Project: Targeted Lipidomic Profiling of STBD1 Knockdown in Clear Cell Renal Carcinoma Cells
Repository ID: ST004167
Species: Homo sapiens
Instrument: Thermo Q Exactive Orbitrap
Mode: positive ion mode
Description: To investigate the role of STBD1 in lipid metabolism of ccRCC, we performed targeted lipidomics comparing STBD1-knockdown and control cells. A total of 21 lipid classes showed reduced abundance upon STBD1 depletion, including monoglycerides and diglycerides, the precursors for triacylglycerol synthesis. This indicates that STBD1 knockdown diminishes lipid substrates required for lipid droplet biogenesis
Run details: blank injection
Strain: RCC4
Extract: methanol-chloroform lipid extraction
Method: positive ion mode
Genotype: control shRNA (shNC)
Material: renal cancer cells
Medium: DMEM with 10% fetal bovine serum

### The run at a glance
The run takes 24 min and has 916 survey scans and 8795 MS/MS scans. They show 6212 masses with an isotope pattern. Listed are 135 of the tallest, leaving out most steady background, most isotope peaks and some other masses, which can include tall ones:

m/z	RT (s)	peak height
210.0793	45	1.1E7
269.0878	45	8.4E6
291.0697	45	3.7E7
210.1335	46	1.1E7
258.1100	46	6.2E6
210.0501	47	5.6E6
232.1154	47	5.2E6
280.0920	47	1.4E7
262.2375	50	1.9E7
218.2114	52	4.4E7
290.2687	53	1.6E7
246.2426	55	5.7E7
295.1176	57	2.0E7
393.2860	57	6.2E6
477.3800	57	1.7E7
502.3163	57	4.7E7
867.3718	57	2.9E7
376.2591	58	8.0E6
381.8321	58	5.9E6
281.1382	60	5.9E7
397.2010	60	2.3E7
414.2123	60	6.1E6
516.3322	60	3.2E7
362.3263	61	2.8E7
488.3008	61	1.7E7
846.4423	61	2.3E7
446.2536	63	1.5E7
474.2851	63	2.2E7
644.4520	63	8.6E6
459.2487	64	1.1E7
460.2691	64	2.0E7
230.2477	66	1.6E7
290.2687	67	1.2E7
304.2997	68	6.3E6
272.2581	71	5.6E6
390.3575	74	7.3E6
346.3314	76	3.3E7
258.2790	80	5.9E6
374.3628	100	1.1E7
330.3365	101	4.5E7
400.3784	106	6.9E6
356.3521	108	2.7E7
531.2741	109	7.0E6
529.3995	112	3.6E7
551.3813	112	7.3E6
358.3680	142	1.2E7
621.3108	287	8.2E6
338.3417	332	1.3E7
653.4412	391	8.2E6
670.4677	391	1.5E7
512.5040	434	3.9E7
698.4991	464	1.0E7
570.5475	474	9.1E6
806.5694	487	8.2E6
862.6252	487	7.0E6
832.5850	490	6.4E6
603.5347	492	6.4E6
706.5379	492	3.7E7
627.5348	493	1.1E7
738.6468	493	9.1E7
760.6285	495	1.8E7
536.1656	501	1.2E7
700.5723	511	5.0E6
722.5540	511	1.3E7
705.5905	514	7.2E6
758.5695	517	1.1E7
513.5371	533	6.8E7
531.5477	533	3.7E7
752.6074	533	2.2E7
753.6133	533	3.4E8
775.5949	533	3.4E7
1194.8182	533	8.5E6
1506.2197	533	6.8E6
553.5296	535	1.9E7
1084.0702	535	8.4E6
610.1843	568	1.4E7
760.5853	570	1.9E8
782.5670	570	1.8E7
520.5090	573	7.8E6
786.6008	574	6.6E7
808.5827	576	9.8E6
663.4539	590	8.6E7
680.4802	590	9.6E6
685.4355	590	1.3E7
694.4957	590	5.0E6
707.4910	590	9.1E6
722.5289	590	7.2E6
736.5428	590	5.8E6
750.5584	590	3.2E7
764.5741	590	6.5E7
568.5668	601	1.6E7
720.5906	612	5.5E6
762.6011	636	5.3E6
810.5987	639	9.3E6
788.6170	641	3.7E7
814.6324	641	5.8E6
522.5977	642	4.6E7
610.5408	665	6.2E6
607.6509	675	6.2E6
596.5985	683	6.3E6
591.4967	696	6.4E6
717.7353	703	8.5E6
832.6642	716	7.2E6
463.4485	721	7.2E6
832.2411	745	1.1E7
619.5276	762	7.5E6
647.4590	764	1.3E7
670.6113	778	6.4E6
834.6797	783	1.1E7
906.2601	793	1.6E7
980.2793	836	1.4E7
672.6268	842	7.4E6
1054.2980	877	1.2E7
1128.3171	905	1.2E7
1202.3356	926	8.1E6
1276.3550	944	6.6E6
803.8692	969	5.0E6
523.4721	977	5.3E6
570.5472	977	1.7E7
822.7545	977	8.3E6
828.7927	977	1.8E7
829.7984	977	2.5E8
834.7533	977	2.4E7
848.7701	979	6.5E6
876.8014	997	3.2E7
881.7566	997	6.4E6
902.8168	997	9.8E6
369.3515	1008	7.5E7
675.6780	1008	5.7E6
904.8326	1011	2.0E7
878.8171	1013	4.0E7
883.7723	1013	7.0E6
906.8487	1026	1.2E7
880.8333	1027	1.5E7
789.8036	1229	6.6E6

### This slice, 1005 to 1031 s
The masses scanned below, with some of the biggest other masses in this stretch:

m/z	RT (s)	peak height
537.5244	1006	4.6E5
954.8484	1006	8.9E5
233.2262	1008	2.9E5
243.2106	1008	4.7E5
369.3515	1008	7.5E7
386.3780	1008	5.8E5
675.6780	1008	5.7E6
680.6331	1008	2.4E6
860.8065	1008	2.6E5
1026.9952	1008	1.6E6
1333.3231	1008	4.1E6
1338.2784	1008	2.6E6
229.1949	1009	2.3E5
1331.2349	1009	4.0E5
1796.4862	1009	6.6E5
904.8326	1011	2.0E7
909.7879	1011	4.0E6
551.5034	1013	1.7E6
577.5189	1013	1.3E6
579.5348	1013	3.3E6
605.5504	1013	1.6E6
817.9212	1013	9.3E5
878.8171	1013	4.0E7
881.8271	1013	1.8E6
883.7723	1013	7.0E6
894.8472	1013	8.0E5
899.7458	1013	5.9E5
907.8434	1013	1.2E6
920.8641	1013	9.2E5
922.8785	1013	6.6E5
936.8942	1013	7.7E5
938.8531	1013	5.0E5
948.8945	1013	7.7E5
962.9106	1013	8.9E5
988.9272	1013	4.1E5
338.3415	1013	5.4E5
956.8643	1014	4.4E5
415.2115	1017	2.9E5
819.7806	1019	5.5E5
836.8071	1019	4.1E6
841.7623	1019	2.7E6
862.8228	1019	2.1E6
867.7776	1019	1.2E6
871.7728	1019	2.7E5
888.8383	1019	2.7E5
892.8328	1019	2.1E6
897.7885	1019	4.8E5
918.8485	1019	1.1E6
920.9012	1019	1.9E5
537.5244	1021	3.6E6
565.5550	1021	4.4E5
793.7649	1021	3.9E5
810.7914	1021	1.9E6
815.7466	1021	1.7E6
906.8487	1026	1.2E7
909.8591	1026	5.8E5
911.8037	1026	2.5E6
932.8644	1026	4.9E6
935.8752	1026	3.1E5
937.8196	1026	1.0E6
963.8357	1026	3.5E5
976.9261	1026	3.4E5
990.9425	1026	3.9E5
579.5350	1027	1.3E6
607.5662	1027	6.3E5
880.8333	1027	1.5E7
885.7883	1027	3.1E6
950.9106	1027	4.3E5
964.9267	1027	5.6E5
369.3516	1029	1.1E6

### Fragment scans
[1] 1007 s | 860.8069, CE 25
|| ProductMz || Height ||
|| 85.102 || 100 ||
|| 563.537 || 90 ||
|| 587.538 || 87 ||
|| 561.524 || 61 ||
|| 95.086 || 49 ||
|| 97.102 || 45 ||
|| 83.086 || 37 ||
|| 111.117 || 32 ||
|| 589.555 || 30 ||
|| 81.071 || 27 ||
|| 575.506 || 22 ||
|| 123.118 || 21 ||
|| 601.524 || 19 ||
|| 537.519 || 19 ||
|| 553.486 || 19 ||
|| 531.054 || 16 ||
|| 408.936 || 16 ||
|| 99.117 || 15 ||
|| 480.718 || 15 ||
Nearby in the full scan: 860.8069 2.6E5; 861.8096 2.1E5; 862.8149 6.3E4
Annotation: Best ion formula, uncertain: C55H106NO5+.
Peaks: 81.071: C6H9+; 83.086: C6H11+; 85.102: C6H13+; 95.086: C7H11+; 97.102: C7H13+; 99.117: C7H15+; 111.117: C8H15+; 123.118: C9H15+; 553.486: C34H65O5+; 575.506: C37H67O4+

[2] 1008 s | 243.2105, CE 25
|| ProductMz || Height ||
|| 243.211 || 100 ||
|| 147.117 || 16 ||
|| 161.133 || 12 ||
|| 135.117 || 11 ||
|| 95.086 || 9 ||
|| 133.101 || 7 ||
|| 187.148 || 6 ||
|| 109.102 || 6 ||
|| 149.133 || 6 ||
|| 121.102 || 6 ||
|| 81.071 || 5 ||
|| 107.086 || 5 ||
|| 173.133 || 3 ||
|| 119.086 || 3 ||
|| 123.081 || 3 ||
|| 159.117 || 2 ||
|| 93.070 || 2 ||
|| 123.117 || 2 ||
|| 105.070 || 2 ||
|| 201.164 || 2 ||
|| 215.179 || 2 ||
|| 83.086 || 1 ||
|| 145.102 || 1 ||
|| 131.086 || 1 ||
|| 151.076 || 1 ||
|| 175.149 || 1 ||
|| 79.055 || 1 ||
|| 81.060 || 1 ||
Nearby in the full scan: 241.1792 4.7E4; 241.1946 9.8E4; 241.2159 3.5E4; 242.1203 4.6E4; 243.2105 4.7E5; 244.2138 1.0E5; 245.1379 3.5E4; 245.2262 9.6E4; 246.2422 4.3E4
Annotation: The ion is C18H27+. Confidence 1.00.
Peaks: 79.055: C6H7+; 81.071: C6H9+; 83.086: C6H11+; 93.070: C7H9+; 95.086: C7H11+; 105.070: C8H9+; 107.086: C8H11+; 109.102: C8H13+; 119.086: C9H11+; 121.102: C9H13+; 123.117: C9H15+; 131.086: C10H11+; 133.101: C10H13+; 135.117: C10H15+; 145.102: C11H13+ loss of C7H14; 147.117: C11H15+ loss of C7H12; 149.133: C11H17+ loss of C7H10; 159.117: C12H15+ loss of C6H12; 161.133: C12H17+ loss of C6H10; 173.133: C13H17+ loss of C5H10; 175.149: C13H19+ loss of C5H8; 187.148: C14H19+ loss of C4H8; 201.164: C15H21+ loss of C3H6; 243.211: precursor

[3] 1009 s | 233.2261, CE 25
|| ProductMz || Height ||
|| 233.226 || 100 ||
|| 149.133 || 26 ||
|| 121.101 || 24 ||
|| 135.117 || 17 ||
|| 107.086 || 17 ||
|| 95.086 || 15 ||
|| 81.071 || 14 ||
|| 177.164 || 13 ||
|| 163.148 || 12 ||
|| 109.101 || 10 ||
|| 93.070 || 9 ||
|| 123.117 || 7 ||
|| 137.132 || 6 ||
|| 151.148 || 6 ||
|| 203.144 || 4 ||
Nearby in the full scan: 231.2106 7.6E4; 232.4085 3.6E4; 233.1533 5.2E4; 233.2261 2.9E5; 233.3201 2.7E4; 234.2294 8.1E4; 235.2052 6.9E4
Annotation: The ion is C17H29+. Confidence 1.00.
Peaks: 81.071: C6H9+; 93.070: C7H9+; 95.086: C7H11+; 107.086: C8H11+; 109.101: C8H13+; 121.101: C9H13+; 123.117: C9H15+; 135.117: C10H15+ loss of C7H14; 137.132: C10H17+ loss of C7H12; 149.133: C11H17+ loss of C6H12; 151.148: C11H19+ loss of C6H10; 163.148: C12H19+ loss of C5H10; 177.164: C13H21+ loss of C4H8; 233.226: precursor

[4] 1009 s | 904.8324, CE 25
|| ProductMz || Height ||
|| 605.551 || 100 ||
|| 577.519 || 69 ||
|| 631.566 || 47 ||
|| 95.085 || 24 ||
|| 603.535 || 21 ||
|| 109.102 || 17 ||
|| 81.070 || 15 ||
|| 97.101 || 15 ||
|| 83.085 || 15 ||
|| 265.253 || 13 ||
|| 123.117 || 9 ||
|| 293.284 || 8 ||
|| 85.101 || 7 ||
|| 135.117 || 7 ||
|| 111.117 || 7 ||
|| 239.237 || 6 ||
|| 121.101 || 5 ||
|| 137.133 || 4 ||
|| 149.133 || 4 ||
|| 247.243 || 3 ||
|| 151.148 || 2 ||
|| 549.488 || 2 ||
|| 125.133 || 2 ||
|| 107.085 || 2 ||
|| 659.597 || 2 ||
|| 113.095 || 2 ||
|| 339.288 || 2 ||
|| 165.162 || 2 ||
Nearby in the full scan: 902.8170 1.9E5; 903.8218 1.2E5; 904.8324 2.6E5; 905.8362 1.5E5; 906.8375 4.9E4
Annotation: Level 3: TG 54:2 | C57H106O6 | [M+NH4]+.
Peaks: 81.070: C6H9+; 83.085: C6H11+; 85.101: C6H13+; 109.102: C8H13+; 111.117: C8H15+; 121.101: C9H13+; 123.117: C9H15+; 135.117: C10H15+; 137.133: C10H17+

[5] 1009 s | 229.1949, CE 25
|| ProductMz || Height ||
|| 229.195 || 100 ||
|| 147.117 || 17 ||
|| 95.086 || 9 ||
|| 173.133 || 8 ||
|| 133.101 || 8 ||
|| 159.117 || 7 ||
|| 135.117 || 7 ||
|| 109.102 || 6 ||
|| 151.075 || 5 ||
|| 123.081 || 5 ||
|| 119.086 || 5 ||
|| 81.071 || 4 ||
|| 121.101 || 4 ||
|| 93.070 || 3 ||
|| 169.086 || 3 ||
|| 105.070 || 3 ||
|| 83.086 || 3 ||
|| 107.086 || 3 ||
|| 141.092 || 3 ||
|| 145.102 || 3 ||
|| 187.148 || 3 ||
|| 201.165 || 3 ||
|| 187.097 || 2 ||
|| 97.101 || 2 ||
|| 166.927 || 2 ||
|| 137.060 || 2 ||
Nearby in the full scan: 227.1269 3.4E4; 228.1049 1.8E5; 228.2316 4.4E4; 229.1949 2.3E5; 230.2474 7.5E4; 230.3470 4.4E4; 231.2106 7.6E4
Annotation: The ion is C17H25+. Confidence 0.99.
Peaks: 81.071: C6H9+; 83.086: C6H11+; 93.070: C7H9+; 95.086: C7H11+; 97.101: C7H13+; 105.070: C8H9+; 107.086: C8H11+; 109.102: C8H13+; 119.086: C9H11+; 121.101: C9H13+; 133.101: C10H13+ loss of C7H12; 135.117: C10H15+ loss of C7H10; 145.102: C11H13+ loss of C6H12; 147.117: C11H15+ loss of C6H10; 159.117: C12H15+ loss of C5H10; 173.133: C13H17+ loss of C4H8; 201.165: C15H21+ loss of C2H4; 229.195: precursor

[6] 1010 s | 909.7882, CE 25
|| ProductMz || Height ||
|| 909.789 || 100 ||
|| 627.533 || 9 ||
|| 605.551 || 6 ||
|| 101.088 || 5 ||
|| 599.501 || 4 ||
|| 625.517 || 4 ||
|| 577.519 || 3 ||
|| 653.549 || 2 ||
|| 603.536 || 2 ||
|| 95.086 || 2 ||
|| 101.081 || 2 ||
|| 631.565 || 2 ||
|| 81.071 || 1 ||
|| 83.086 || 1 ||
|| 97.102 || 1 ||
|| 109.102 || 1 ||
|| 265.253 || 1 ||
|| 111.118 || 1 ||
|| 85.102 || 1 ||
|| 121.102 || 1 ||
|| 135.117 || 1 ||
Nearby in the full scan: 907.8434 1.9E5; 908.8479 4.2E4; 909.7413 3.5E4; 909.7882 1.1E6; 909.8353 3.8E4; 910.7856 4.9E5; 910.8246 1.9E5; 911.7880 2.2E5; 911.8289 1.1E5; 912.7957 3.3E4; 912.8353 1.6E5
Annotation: Elutes with scan 4, and the two masses fit one molecule, C57H106O6, as [M+NH4]+ there and [M+Na]+ here. That would make the ion C57H106NaO6+.
Peaks: 81.071: C6H9+; 83.086: C6H11+; 85.102: C6H13+; 95.086: C7H11+; 97.102: C7H13+; 109.102: C8H13+; 111.118: C8H15+; 121.102: C9H13+; 135.117: C10H15+; 265.253: C18H33O+; 577.519: C35H70NaO4+; 605.551: C37H74NaO4+; 627.533: C39H72NaO4+; 631.565: C39H76NaO4+; 909.789: precursor

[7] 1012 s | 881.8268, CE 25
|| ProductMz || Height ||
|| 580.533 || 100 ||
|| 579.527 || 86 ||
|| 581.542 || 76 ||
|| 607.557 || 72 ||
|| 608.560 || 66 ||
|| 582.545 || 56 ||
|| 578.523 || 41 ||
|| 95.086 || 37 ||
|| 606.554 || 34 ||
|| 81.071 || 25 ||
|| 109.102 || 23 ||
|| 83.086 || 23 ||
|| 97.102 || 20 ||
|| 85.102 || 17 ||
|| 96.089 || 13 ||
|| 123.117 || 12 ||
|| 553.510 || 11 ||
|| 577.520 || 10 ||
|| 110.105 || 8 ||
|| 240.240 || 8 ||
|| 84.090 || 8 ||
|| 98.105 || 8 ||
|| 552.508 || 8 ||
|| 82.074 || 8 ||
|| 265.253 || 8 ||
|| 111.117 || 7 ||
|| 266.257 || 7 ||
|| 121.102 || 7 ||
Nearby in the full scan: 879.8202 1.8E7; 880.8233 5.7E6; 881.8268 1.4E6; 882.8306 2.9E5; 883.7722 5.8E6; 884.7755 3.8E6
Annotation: Best ion formula, uncertain: C54H109N2O6+. This ion alone may not settle the call. Confidence 0.84.
Peaks: 81.071: C6H9+; 83.086: C6H11+; 85.102: C6H13+; 95.086: C7H11+; 97.102: C7H13+; 109.102: C8H13+; 111.117: C8H15+; 121.102: C9H13+; 123.117: C9H15+; 265.253: C18H33O+; 580.533: C36H70NO4+

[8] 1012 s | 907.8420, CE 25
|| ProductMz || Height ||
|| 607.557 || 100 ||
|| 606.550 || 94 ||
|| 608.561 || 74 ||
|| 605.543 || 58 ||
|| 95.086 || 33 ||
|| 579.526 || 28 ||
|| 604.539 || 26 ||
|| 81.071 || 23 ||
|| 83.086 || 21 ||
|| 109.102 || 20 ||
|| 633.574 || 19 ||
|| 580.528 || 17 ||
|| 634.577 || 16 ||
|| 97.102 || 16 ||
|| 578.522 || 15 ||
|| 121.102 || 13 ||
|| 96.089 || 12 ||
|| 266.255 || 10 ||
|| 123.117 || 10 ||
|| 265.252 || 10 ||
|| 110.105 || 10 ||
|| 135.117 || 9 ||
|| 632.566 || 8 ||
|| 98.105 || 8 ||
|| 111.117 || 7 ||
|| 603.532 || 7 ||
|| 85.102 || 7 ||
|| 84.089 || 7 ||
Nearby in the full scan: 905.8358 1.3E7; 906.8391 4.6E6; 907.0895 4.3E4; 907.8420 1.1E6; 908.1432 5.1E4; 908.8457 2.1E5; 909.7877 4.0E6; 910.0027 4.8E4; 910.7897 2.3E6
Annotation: The ion is C56H111N2O6+. This ion alone may not settle the call. Confidence 0.93.
Peaks: 81.071: C6H9+; 83.086: C6H11+; 85.102: C6H13+; 95.086: C7H11+; 97.102: C7H13+; 109.102: C8H13+; 111.117: C8H15+; 121.102: C9H13+; 123.117: C9H15+; 135.117: C10H15+; 603.532: C34H71N2O6+; 605.543: C38H71NO4+•; 606.550: C38H72NO4+; 633.574: C40H75NO4+•

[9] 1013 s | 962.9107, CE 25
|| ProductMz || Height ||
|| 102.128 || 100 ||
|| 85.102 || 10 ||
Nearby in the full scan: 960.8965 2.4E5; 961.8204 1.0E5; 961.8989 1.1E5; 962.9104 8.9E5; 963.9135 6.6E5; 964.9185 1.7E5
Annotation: The ion is C61H120NO6+. Confidence 0.99.
Peaks: 85.102: C6H13+

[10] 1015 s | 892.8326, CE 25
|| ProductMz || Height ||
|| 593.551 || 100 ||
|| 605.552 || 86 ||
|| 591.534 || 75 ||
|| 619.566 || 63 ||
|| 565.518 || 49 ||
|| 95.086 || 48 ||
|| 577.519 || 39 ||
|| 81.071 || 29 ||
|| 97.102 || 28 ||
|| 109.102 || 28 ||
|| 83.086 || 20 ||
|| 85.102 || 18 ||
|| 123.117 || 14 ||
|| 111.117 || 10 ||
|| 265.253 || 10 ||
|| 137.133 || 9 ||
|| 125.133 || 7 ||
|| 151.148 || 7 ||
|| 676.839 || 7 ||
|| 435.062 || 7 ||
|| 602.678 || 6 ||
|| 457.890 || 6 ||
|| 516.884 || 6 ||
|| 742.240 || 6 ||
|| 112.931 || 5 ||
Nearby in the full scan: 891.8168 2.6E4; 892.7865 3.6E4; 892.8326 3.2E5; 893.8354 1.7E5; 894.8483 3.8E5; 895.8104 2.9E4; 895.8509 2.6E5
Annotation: Level 3: TG 53:1 | C56H106O6 | [M+NH4]+.
Peaks: 81.071: C6H9+; 83.086: C6H11+; 85.102: C6H13+; 95.086: C7H11+; 97.102: C7H13+; 109.102: C8H13+; 111.117: C8H15+; 123.117: C9H15+; 125.133: C9H17+; 137.133: C10H17+; 151.148: C11H19+; 265.253: C18H33O+; 593.551: C38H73O4+; 605.552: C39H73O4+

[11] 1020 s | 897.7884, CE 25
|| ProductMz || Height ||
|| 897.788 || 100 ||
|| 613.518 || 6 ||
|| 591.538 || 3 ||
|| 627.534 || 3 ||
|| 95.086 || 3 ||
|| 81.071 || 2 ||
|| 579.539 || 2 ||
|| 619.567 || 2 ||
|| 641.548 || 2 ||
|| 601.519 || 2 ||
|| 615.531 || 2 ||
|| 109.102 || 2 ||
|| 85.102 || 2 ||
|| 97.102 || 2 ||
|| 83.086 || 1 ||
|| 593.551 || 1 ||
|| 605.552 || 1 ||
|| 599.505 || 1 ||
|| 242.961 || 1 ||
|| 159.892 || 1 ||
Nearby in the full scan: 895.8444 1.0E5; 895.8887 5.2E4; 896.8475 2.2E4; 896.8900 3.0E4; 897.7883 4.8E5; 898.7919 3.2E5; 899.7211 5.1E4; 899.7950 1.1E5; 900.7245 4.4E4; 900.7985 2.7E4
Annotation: Elutes with scan 10, and the two masses fit one molecule, C56H106O6, as [M+NH4]+ there and [M+Na]+ here. So this ion is probably C56H106NaO6+.
Peaks: 81.071: C6H9+; 83.086: C6H11+; 85.102: C6H13+; 95.086: C7H11+; 97.102: C7H13+; 109.102: C8H13+; 579.539: C37H71O4+; 591.538: C38H71O4+; 599.505: C37H68NaO4+; 601.519: C37H70NaO4+; 613.518: C38H70NaO4+; 627.534: C39H72NaO4+; 897.788: precursor

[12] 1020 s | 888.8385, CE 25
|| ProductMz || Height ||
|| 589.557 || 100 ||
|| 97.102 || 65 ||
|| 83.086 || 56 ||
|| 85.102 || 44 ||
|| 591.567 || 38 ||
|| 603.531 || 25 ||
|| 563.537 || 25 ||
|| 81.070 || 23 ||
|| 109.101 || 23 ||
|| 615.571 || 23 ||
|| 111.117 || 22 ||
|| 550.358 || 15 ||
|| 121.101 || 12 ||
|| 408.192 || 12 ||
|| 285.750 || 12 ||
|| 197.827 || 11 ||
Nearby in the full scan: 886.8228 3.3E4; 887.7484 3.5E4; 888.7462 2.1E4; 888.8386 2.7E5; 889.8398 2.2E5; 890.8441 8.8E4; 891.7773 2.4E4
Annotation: Ion C57H110NO5+, likely [M+NH4]+ of C57H106O5; structure open. Confidence 0.95.
Peaks: 81.070: C6H9+; 83.086: C6H11+; 85.102: C6H13+; 97.102: C7H13+; 109.101: C8H13+; 111.117: C8H15+; 121.101: C9H13+; 589.557: C39H73O3+

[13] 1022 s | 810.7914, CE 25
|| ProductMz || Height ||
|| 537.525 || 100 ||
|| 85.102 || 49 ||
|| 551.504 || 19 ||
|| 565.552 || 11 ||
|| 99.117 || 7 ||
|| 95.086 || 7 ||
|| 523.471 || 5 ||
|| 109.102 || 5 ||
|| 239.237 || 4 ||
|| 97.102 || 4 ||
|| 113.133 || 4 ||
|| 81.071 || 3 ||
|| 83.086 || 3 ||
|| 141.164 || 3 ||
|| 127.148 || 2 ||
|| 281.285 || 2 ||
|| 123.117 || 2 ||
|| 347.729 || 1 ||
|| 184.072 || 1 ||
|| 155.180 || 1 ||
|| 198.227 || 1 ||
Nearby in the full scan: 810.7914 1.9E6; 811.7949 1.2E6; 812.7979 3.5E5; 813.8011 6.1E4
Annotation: Lipid TG O-48:0 (C51H100O5, [M+NH4]+), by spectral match.
Peaks: 81.071: C6H9+; 85.102: C6H13+; 97.102: C7H13+; 99.117: C7H15+; 113.133: C8H17+; 127.148: C9H19+; 141.164: C10H21+

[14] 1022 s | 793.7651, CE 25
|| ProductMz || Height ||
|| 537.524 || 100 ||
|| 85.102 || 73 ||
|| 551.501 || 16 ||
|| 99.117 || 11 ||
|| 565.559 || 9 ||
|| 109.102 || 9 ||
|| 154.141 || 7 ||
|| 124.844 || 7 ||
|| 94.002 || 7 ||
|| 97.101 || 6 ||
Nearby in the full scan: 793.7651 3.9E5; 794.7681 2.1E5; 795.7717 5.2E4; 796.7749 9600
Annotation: Comes out with scan 13, and together they fit one molecule, C51H100O5, as [M+NH4]+ there and [M+H]+ here. That would make the ion C51H101O5+.

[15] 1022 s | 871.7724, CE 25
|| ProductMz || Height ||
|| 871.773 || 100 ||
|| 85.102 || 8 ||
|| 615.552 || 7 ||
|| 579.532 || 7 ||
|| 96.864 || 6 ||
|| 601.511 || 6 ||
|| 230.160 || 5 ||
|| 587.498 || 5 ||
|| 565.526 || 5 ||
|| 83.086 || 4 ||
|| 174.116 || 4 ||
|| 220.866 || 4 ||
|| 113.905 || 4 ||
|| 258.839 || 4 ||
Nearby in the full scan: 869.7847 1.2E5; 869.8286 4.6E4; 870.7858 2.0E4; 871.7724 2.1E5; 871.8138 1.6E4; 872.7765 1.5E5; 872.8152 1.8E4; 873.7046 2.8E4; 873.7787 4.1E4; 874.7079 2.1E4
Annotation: Best ion formula, uncertain: C54H104NaO6+. A better scan would help confirm this.

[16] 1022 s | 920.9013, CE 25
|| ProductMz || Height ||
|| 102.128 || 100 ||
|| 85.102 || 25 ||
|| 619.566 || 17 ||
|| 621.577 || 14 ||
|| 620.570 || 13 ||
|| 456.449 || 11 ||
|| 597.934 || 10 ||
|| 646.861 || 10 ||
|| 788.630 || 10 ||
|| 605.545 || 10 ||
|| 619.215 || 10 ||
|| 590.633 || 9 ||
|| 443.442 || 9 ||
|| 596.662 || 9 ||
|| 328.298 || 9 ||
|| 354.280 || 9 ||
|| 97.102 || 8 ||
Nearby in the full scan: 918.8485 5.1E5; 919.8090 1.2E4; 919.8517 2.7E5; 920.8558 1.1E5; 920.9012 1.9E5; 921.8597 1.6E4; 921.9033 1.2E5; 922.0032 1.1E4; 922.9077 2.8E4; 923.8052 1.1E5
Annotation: Best ion formula, uncertain: C59H118NO5+. Confidence 0.54.
Peaks: 85.102: C6H13+; 97.102: C7H13+

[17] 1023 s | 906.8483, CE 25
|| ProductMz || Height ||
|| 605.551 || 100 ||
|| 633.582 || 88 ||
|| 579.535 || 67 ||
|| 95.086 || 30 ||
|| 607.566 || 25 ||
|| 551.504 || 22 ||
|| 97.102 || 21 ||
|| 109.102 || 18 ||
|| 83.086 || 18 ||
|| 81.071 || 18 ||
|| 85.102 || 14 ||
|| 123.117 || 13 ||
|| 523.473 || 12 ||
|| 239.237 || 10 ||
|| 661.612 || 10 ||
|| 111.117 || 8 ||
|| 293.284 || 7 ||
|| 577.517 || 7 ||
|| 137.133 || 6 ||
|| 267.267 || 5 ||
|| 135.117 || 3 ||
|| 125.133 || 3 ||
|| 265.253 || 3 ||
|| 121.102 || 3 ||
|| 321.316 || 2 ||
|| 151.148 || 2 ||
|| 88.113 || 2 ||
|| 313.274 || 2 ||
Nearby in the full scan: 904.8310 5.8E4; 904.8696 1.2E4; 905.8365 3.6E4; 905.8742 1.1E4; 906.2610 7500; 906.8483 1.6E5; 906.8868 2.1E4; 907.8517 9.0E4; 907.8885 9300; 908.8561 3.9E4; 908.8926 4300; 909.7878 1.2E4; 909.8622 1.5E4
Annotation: triacylglycerol; TG 54:1; C57H108O6; [M+NH4]+. Sum composition; the individual chains are not resolved.
Peaks: 81.071: C6H9+; 83.086: C6H11+; 85.102: C6H13+; 95.086: C7H11+; 97.102: C7H13+; 109.102: C8H13+; 111.117: C8H15+; 123.117: C9H15+; 137.133: C10H17+; 239.237: C16H31O+; 605.551: C39H73O4+

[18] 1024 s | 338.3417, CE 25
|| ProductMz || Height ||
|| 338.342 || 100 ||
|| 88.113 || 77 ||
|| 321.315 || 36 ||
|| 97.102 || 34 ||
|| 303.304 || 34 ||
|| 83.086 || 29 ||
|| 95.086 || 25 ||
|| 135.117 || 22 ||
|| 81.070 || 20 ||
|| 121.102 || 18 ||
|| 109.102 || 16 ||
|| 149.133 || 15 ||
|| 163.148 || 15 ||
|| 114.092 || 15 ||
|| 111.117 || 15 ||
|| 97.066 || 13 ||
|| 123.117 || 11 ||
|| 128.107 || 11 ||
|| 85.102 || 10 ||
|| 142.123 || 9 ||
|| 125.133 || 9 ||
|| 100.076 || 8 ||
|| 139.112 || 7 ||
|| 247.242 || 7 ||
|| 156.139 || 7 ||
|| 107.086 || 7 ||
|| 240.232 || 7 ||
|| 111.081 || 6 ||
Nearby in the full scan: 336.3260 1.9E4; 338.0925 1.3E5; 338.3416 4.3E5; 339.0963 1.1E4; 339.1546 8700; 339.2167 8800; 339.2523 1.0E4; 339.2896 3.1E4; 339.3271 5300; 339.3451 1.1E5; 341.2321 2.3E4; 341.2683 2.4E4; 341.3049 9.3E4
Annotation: Ion C22H44NO+, likely [M+H]+ of C22H43NO; structure open. Confidence 0.95. Likely class: Fatty Acyls.
Peaks: 81.070: C6H9+; 83.086: C6H11+; 85.102: C6H13+; 88.113: C5H14N+; 95.086: C7H11+; 97.066: C6H9O+; 97.102: C7H13+; 100.076: C5H10NO+; 107.086: C8H11+; 109.102: C8H13+; 111.081: C7H11O+; 111.117: C8H15+; 114.092: C6H12NO+; 121.102: C9H13+; 123.117: C9H15+; 125.133: C9H17+; 128.107: C7H14NO+; 135.117: C10H15+; 139.112: C9H15O+; 142.123: C8H16NO+; 149.133: C11H17+; 156.139: C9H18NO+; 163.148: C12H19+; 240.232: C15H30NO+ loss of C7H14; 338.342: precursor

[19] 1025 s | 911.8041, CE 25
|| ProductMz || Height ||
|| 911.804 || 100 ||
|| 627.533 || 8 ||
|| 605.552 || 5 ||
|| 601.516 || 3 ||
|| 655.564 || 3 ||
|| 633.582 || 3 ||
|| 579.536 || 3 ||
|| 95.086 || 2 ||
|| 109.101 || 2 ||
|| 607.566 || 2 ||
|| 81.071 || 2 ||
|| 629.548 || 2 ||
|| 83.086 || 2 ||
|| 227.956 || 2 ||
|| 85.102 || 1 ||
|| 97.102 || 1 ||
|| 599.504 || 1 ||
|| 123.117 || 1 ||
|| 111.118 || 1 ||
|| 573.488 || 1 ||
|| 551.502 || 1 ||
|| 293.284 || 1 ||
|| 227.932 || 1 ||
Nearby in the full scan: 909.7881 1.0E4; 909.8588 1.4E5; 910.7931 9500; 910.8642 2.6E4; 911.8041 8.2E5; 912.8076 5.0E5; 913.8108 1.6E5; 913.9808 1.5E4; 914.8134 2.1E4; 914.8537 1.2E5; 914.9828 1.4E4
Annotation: Elutes with scan 17, and together they fit one molecule, C57H108O6, as [M+NH4]+ there and [M+Na]+ here. So this ion is probably C57H108NaO6+.
Peaks: 81.071: C6H9+; 83.086: C6H11+; 85.102: C6H13+; 95.086: C7H11+; 97.102: C7H13+; 109.101: C8H13+; 111.118: C8H15+; 123.117: C9H15+; 293.284: C18H38NaO+; 551.502: C33H68NaO4+; 573.488: C35H66NaO4+; 599.504: C37H68NaO4+; 607.566: C37H76NaO4+; 633.582: C39H78NaO4+; 911.804: precursor

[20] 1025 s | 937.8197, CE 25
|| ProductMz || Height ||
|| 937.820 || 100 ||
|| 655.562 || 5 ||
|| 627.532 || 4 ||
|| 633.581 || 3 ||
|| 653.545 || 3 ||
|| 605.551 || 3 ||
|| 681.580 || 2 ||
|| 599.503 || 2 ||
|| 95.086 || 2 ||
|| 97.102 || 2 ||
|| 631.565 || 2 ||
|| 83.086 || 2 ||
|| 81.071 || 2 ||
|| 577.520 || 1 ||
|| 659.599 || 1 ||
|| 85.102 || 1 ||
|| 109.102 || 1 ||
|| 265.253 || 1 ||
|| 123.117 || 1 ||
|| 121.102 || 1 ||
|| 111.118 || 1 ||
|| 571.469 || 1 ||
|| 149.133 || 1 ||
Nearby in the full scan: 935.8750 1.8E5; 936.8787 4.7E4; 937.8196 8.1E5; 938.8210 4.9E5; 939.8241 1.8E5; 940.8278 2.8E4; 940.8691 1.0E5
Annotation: Best ion formula, uncertain: C59H110NaO6+. Confidence 0.89. Likely class: Glycerolipids.
Peaks: 81.071: C6H9+; 83.086: C6H11+; 85.102: C6H13+; 95.086: C7H11+; 97.102: C7H13+; 109.102: C8H13+; 111.118: C8H15+; 121.102: C9H13+; 123.117: C9H15+; 149.133: C11H17+; 265.253: C18H33O+; 577.520: C35H70NaO4+; 599.503: C37H68NaO4+; 605.551: C37H74NaO4+; 631.565: C39H76NaO4+; 633.581: C39H78NaO4+; 937.820: precursor

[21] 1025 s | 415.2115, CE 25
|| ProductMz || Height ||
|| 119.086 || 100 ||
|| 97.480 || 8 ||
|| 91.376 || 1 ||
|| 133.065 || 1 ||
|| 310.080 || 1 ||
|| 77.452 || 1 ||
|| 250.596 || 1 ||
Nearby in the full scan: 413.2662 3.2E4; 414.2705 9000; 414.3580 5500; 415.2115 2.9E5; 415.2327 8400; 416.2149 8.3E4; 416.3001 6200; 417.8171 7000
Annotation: The ion is C24H31O6+. Confidence 0.92.
Peaks: 119.086: C9H11+

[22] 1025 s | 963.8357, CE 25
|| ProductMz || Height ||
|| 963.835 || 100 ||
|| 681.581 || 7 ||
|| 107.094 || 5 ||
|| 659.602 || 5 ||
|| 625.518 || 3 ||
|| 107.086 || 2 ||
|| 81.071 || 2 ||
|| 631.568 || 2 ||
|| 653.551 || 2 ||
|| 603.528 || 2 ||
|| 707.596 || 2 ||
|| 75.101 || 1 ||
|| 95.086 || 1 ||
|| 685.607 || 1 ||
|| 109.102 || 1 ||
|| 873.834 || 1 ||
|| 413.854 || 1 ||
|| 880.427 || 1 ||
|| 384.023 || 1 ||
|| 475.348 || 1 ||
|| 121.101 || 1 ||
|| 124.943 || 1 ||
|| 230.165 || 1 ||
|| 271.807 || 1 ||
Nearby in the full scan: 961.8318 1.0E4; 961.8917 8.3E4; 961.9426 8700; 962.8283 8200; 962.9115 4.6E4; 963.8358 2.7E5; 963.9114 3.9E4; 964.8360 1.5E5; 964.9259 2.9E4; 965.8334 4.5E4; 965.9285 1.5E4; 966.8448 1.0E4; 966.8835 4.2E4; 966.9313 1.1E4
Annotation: Ion C61H112NaO6+, likely [M+Na]+ of C61H112O6; structure open. Confidence 0.90. Likely class: Glycerolipids.
Peaks: 81.071: C6H9+; 95.086: C7H11+; 107.086: C8H11+; 109.102: C8H13+; 121.101: C9H13+; 625.518: C39H70NaO4+; 653.551: C41H74NaO4+; 659.602: C43H79O4+; 681.581: C43H78NaO4+; 707.596: C45H80NaO4+; 873.834: C57H109O5+ loss of C4H3NaO; 963.835: precursor

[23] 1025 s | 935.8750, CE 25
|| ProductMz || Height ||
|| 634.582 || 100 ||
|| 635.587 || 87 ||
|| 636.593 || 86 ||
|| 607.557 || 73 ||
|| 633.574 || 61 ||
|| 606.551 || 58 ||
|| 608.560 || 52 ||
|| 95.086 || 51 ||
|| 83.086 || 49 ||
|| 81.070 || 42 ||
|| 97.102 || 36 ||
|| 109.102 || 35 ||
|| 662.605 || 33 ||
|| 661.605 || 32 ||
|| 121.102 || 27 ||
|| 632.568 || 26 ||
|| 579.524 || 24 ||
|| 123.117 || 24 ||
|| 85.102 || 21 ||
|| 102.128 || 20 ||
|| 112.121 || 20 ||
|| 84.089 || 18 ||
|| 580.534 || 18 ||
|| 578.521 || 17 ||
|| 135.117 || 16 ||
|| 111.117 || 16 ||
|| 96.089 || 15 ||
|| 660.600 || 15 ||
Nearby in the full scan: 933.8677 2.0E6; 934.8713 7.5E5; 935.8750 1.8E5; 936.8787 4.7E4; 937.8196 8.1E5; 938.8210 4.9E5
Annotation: Best ion formula, uncertain: C58H115N2O6+. This ion alone may not settle the call. Confidence 0.90.
Peaks: 81.070: C6H9+; 83.086: C6H11+; 85.102: C6H13+; 95.086: C7H11+; 97.102: C7H13+; 102.128: C6H16N+; 109.102: C8H13+; 111.117: C8H15+; 121.102: C9H13+; 123.117: C9H15+; 135.117: C10H15+; 580.534: C36H70NO4+; 633.574: C40H75NO4+•; 634.582: C40H76NO4+; 661.605: C42H79NO4+•

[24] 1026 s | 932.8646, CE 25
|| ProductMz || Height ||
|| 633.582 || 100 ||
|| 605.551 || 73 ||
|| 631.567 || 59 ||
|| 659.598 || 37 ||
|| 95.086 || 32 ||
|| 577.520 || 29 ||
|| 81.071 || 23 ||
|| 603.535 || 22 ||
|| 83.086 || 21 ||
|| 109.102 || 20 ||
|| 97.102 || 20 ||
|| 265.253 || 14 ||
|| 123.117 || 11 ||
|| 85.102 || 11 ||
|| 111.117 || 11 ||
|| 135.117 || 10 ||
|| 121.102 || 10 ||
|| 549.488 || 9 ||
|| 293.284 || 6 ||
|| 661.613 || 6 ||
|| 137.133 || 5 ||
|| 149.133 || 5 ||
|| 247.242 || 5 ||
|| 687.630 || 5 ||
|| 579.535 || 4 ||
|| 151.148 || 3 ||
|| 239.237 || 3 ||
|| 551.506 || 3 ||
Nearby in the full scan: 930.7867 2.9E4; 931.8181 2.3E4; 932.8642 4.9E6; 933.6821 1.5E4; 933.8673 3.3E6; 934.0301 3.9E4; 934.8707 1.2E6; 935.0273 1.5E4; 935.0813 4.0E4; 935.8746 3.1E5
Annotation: Level 3: TG 56:2 | C59H110O6 | [M+NH4]+.
Peaks: 81.071: C6H9+; 83.086: C6H11+; 85.102: C6H13+; 95.086: C7H11+; 97.102: C7H13+; 109.102: C8H13+; 111.117: C8H15+; 121.102: C9H13+; 123.117: C9H15+; 135.117: C10H15+; 137.133: C10H17+; 149.133: C11H17+; 293.284: C20H37O+; 687.630: C45H83O4+

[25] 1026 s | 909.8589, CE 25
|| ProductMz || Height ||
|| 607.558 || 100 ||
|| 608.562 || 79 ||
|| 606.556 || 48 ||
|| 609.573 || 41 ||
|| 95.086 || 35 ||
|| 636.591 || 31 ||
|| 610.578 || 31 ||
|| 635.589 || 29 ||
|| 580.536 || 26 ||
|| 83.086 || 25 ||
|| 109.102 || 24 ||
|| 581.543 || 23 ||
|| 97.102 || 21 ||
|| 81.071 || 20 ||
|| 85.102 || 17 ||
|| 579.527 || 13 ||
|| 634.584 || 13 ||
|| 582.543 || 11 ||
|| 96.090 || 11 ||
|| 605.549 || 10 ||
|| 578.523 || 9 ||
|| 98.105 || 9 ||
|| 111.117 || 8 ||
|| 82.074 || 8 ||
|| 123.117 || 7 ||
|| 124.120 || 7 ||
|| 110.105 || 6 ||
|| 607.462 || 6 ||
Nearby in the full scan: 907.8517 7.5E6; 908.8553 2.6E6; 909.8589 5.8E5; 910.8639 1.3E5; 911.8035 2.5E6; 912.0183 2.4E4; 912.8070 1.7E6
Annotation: The ion is C56H113N2O6+. This ion alone may not settle the call. Confidence 0.96.
Peaks: 81.071: C6H9+; 83.086: C6H11+; 85.102: C6H13+; 95.086: C7H11+; 97.102: C7H13+; 109.102: C8H13+; 111.117: C8H15+; 123.117: C9H15+; 605.549: C34H73N2O6+; 608.562: C38H74NO4+; 610.578: C38H76NO4+

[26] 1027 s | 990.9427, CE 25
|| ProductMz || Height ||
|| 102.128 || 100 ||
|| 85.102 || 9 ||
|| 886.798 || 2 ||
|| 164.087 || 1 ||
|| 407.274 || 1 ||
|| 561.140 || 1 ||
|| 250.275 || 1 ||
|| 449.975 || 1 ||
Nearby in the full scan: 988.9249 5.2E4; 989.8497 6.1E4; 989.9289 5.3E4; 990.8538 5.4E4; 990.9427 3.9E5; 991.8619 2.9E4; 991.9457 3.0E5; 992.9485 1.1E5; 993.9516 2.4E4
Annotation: Small ions: 102.128 C6H16N+, 85.102 C6H13+.

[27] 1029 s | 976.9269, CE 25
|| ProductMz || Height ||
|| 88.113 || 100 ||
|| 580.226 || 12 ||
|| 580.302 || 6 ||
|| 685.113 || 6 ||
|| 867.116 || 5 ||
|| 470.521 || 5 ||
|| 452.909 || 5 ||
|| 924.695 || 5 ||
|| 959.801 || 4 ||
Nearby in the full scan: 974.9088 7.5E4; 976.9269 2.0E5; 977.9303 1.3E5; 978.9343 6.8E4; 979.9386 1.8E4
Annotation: Best ion formula, uncertain: C62H122NO6+. Confidence 0.72.

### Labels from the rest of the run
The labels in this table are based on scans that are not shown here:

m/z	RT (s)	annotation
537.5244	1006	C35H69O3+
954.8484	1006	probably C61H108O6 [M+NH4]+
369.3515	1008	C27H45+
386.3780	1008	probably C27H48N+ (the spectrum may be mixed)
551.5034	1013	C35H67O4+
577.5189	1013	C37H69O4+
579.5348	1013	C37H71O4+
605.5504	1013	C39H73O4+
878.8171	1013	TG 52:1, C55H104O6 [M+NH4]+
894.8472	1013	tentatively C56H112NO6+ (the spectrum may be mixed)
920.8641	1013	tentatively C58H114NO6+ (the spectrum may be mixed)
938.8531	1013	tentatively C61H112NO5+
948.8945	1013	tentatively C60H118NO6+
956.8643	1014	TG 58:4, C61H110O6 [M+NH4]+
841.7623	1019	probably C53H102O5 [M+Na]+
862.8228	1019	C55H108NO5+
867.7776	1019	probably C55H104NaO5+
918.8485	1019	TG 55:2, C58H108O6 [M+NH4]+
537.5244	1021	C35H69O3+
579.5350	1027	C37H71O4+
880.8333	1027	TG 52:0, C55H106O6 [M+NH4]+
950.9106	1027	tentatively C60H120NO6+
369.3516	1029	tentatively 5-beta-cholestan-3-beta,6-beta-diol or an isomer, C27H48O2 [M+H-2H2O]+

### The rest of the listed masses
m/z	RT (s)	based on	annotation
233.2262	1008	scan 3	C17H29+
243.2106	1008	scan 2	C18H27+
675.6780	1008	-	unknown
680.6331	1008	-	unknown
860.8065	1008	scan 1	tentatively C55H106NO5+
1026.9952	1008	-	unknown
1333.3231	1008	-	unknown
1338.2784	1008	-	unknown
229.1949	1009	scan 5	C17H25+
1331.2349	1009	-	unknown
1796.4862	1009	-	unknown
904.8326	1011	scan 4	TG 54:2, C57H106O6 [M+NH4]+
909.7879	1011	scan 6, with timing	probably [M+Na]+ of the molecule that gives 904.8326 (TG 54:2)
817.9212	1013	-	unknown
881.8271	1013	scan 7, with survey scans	probably an isotope peak of 878.8171, and not the ion that its scan alone suggests
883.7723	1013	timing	probably [M+Na]+ of the molecule that gives 878.8171 (TG 52:1)
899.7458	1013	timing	probably [M+K]+ of the molecule that gives 878.8171 (TG 52:1)
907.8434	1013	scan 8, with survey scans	probably an isotope peak of 904.8326, and not the ion that its scan alone suggests
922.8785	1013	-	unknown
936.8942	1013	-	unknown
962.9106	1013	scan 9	C61H120NO6+
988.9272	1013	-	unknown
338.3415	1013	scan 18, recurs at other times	probably C22H43NO [M+H]+ (perhaps background, or a peak's tail)
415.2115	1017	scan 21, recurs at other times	C24H31O6+ (perhaps background, or a peak's tail)
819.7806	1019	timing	probably [M+H]+ of the molecule that gives 841.7623 (C53H102O5)
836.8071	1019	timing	probably [M+NH4]+ of the molecule that gives 841.7623 (C53H102O5)
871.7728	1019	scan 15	tentatively C54H104NaO6+
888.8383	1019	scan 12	probably C57H106O5 [M+NH4]+
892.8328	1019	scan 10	TG 53:1, C56H106O6 [M+NH4]+
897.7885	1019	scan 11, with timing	probably [M+Na]+ of the molecule that gives 892.8328 (TG 53:1)
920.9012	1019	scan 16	tentatively C59H118NO5+
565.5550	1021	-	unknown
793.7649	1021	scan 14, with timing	probably [M+H]+ of the molecule that gives 810.7914 (putatively TG O-48:0)
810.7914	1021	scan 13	putatively TG O-48:0, C51H100O5 [M+NH4]+
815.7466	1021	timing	probably [M+Na]+ of the molecule that gives 810.7914 (putatively TG O-48:0)
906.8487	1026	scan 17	TG 54:1, C57H108O6 [M+NH4]+
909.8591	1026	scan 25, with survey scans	probably an isotope peak of 906.8487, and not the ion that its scan alone suggests
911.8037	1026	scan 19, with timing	probably [M+Na]+ of the molecule that gives 906.8487 (TG 54:1)
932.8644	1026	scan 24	TG 56:2, C59H110O6 [M+NH4]+
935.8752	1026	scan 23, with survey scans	probably an isotope peak of 932.8644, and not the ion that its scan alone suggests
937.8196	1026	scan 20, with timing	probably [M+Na]+ of the molecule that gives 932.8644 (TG 56:2)
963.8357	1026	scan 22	probably C61H112O6 [M+Na]+
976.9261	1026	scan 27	tentatively C62H122NO6+
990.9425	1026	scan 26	unknown
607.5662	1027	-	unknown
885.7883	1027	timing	probably [M+Na]+ of the molecule that gives 880.8333 (TG 52:0)
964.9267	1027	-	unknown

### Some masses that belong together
- At 1011 s, 2 masses probably come from one molecule, TG 54:2 (C57H106O6): 904.8326 [M+NH4]+ and 909.7879 [M+Na]+.
- At 1013 s, 3 masses probably come from one molecule, TG 52:1 (C55H104O6): 878.8171 [M+NH4]+, 883.7723 [M+Na]+ and 899.7458 [M+K]+.
- At 1019 s, 2 masses probably come from one molecule, TG 53:1 (C56H106O6): 892.8328 [M+NH4]+ and 897.7885 [M+Na]+.
- At 1019 s, 3 masses probably come from one molecule, C53H102O5: 841.7623 [M+Na]+, 819.7806 [M+H]+ and 836.8071 [M+NH4]+.
- At 1021 s, 3 masses probably come from one molecule, putatively TG O-48:0 (C51H100O5): 810.7914 [M+NH4]+, 793.7649 [M+H]+ and 815.7466 [M+Na]+.
- At 1026 s, 2 masses probably come from one molecule, TG 54:1 (C57H108O6): 906.8487 [M+NH4]+ and 911.8037 [M+Na]+.
- At 1026 s, 2 masses probably come from one molecule, TG 56:2 (C59H110O6): 932.8644 [M+NH4]+ and 937.8196 [M+Na]+.
- At 1027 s, 2 masses probably come from one molecule, TG 52:0 (C55H106O6): 880.8333 [M+NH4]+ and 885.7883 [M+Na]+.